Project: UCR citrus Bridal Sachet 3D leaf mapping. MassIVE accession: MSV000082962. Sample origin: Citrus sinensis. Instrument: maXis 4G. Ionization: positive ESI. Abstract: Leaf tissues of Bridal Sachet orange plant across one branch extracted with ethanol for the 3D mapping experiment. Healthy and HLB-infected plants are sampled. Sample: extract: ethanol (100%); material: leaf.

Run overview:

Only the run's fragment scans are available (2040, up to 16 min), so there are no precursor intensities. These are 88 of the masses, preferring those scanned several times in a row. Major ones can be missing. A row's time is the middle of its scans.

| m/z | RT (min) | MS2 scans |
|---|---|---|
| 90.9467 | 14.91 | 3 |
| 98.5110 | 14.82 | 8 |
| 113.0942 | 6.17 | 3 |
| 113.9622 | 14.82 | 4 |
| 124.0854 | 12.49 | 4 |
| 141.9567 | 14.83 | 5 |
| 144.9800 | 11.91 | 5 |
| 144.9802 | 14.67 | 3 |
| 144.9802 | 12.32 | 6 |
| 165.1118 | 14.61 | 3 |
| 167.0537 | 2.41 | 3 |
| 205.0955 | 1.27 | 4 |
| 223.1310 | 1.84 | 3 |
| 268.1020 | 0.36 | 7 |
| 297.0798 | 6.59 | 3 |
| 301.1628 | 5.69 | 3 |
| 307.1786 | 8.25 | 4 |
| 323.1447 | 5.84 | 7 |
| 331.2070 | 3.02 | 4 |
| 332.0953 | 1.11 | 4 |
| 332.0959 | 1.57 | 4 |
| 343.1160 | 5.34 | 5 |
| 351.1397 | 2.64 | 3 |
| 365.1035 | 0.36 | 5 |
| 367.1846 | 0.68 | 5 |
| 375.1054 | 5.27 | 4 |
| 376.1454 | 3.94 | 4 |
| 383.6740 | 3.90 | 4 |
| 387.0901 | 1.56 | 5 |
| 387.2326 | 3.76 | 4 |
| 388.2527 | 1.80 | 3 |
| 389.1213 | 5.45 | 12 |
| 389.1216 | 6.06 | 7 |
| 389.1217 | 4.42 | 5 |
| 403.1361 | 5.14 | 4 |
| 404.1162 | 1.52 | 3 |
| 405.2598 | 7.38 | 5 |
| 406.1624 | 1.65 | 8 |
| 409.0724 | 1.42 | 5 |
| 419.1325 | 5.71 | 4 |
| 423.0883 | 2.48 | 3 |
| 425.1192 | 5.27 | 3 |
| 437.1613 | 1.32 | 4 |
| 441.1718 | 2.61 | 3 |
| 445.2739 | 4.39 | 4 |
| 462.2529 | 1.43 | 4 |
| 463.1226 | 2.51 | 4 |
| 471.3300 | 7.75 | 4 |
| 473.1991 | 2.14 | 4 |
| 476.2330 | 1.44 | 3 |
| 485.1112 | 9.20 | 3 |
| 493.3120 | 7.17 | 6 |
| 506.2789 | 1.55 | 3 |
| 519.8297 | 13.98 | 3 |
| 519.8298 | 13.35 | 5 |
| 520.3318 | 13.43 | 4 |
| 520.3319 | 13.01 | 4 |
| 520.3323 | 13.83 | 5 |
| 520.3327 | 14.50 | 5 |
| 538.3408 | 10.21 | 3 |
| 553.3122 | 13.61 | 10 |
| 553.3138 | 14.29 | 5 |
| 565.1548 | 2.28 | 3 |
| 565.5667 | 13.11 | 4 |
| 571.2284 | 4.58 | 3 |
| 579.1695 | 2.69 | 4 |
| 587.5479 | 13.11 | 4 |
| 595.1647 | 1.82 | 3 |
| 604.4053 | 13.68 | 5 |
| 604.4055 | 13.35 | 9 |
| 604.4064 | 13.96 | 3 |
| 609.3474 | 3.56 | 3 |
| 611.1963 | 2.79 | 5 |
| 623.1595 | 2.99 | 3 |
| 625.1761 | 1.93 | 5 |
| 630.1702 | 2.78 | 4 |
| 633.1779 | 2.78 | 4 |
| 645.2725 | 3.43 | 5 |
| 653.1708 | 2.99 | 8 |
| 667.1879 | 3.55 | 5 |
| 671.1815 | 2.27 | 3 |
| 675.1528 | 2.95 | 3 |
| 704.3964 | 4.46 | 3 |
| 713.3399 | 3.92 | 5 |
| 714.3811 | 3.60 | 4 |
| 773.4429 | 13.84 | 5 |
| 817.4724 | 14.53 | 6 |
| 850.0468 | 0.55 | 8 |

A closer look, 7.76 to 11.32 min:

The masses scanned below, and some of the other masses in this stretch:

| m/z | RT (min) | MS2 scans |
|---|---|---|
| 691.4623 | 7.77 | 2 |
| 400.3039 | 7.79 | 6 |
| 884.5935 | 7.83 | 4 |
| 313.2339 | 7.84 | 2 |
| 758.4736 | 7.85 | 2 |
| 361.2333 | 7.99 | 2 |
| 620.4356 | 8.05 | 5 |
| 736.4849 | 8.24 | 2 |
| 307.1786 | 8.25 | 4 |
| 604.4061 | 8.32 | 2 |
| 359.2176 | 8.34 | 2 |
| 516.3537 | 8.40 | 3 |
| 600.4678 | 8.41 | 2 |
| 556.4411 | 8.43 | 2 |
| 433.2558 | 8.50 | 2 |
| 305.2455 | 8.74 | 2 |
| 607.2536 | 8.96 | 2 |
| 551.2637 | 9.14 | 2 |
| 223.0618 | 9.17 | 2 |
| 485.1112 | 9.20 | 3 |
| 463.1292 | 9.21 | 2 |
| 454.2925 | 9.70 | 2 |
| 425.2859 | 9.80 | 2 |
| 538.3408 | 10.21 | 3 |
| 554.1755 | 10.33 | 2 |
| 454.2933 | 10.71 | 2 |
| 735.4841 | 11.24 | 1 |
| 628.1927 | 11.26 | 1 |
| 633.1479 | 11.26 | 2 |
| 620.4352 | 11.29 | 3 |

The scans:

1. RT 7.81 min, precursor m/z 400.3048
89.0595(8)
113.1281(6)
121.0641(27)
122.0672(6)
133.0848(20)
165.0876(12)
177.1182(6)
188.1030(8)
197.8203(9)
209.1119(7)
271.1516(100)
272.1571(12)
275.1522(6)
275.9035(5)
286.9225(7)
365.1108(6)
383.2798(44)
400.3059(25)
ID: The ion is C22H42NO5+. A better scan would help confirm this.
Peak formulas, by exact mass: 400.3059 precursor; 383.2798 C22H39O5+ (NH3 lost); 271.1516 C14H23O5+ (C8H19N lost); 121.0641 C8H9O+

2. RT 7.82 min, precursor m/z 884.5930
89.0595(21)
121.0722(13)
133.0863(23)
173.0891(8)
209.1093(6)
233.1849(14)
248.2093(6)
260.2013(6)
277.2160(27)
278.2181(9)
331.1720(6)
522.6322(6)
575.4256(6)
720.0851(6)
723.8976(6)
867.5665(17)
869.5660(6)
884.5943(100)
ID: Mass differences fit NH3 to 867.5665. Low-mass fragments fit 89.0595 C4H9O2+. No formula scored well. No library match.

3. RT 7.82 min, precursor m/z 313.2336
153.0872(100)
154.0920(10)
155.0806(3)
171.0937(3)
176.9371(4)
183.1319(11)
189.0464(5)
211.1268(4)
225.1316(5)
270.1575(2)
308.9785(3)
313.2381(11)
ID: Tentatively Luperox 101, CC(C)(C)OOC(C)(C)CCC(C)(C)OOC(C)(C)C (C16H34O4, [M+Na]+). This ion alone may not settle the call.
Peak formulas, by exact mass: 153.0872 C7H14NaO2+ (C9H20O2 lost)

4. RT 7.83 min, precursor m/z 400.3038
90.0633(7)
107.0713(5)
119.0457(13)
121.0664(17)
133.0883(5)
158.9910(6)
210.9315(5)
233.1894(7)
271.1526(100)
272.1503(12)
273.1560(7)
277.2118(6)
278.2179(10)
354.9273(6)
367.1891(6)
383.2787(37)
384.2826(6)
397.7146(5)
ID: The ion is C22H42NO5+. A better scan would help confirm this.
Peak formulas, by exact mass: 383.2787 C22H39O5+ (NH3 lost); 272.1503 C13H22NO5+ (C9H20 lost); 271.1526 C14H23O5+ (C8H19N lost); 107.0713 C4H11O3+

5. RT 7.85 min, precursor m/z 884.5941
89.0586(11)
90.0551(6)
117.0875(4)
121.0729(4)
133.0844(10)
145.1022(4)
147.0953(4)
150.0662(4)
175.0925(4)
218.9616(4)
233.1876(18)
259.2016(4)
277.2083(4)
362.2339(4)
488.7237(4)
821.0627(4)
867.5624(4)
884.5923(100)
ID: Mass differences fit NH3 to 867.5624. Low-mass fragments fit 90.0551 C3H8NO2+, 89.0586 C4H9O2+. No formula scored well. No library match.

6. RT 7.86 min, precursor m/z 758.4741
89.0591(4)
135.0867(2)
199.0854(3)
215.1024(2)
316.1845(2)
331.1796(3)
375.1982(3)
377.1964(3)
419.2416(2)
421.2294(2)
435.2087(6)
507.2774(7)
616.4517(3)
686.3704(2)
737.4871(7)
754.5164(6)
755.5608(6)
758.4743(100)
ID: Low-mass fragments fit 89.0591 C4H9O2+. No formula scored well. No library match.

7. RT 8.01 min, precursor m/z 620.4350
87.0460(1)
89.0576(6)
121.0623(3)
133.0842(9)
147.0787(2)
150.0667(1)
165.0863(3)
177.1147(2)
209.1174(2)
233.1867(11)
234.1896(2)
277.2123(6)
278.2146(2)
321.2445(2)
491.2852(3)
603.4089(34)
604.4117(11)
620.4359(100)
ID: Tentatively Igepal CA, CC(C)(C)CC(C)(C)c1ccc(OCCOCCOCCOCCOCCOCCOCCOCCOCCO)cc1 (C32H58O10, [M+NH4]+). Class: Benzene and substituted derivatives.
Peak formulas, by exact mass: 620.4359 precursor; 603.4089 C32H59O10+ (NH3 lost); 491.2852 C24H43O10+ (C8H19N lost); 209.1174 C12H17O3+; 147.0787 C10H11O+; 133.0842 C6H13O3+
Structure candidates for C32H58O10 [M+NH4]+, most likely first: Igepal CA, CC(C)(C)CC(C)(C)c1ccc(OCCOCCOCCOCCOCCOCCOCCOCCOCCO)cc1, p=58%; CCCCCCCCc1ccc(OCCOCCOCCOCCOCCOCCOCCOCCOCCO)cc1, p=13%; none of these, p=29%

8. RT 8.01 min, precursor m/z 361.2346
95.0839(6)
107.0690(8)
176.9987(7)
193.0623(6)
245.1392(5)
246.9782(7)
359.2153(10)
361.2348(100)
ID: Best ion formula, uncertain: C20H34NaO4+. A better scan would help confirm this.

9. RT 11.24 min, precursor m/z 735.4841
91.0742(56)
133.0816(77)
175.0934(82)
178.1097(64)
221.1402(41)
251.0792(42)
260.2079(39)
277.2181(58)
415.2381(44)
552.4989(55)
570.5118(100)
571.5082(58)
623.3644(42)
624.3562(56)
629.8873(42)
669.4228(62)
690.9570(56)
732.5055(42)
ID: Best ion formula, uncertain: C38H71O13+. A better scan would help confirm this. Much of the strong signal is not assigned to this ion.

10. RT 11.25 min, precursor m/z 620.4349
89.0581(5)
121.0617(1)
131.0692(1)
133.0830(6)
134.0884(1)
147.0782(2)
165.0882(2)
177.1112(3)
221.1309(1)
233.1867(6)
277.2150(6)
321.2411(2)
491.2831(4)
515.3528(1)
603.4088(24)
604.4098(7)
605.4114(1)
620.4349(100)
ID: Tentatively Igepal CA, CC(C)(C)CC(C)(C)c1ccc(OCCOCCOCCOCCOCCOCCOCCOCCOCCO)cc1 (C32H58O10, [M+NH4]+). Class: Benzene and substituted derivatives.
Peak formulas, by exact mass: 620.4349 precursor; 603.4088 C32H59O10+ (NH3 lost); 515.3528 C28H51O8+ (C4H11NO2 lost); 491.2831 C24H43O10+ (C8H19N lost); 321.2411 C20H33O3+; 277.2150 C18H29O2+; 221.1309 C17H17+; 177.1112 C8H17O4+; 131.0692 C6H11O3+; 89.0581 C4H9O2+
Structure candidates for C32H58O10 [M+NH4]+, most likely first: Igepal CA, CC(C)(C)CC(C)(C)c1ccc(OCCOCCOCCOCCOCCOCCOCCOCCOCCO)cc1, p=59%; CCCCCCCCc1ccc(OCCOCCOCCOCCOCCOCCOCCOCCOCCO)cc1, p=13%; none of these, p=28%

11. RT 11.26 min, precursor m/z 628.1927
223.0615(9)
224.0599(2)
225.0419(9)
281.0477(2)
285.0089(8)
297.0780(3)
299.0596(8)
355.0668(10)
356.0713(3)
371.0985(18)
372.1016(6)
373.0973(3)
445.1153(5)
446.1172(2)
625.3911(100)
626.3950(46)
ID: Reads as siloxane background ion. A better scan would help confirm this.

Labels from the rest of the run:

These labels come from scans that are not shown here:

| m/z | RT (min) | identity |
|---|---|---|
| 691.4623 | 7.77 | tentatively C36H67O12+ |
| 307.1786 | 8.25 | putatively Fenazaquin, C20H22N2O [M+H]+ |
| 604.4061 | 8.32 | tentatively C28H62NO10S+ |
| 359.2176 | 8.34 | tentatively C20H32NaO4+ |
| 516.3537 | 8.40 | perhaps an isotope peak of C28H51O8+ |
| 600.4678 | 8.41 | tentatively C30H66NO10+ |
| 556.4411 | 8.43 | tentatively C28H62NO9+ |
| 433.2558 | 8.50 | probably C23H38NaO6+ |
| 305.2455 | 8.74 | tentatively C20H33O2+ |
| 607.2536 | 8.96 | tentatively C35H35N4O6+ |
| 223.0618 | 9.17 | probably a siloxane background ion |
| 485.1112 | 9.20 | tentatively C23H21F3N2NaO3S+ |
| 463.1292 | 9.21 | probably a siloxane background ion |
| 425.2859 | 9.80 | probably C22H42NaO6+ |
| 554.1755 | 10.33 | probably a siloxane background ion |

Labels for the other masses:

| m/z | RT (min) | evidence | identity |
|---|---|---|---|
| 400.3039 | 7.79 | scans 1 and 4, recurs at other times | probably C22H42NO5+ (perhaps background, or a peak's tail) |
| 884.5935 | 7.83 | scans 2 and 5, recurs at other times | unknown (perhaps background, or a peak's tail) |
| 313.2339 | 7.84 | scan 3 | tentatively Luperox 101, C16H34O4 [M+Na]+, usually a lab contaminant |
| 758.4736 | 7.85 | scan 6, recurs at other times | unknown (perhaps background, or a peak's tail) |
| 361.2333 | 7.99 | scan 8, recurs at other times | tentatively C20H34NaO4+ (perhaps background, or a peak's tail) |
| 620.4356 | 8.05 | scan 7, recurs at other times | tentatively Igepal CA, C32H58O10 [M+NH4]+, usually a lab contaminant (perhaps background, or a peak's tail) |
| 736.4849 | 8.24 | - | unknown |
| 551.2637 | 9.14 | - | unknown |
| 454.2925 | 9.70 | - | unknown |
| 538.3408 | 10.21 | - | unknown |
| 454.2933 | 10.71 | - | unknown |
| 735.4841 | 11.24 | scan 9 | tentatively C38H71O13+ (the spectrum may be mixed) |
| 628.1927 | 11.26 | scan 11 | probably a siloxane background ion |
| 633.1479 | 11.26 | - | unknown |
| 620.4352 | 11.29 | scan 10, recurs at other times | tentatively Igepal CA, C32H58O10 [M+NH4]+, usually a lab contaminant (perhaps background, or a peak's tail) |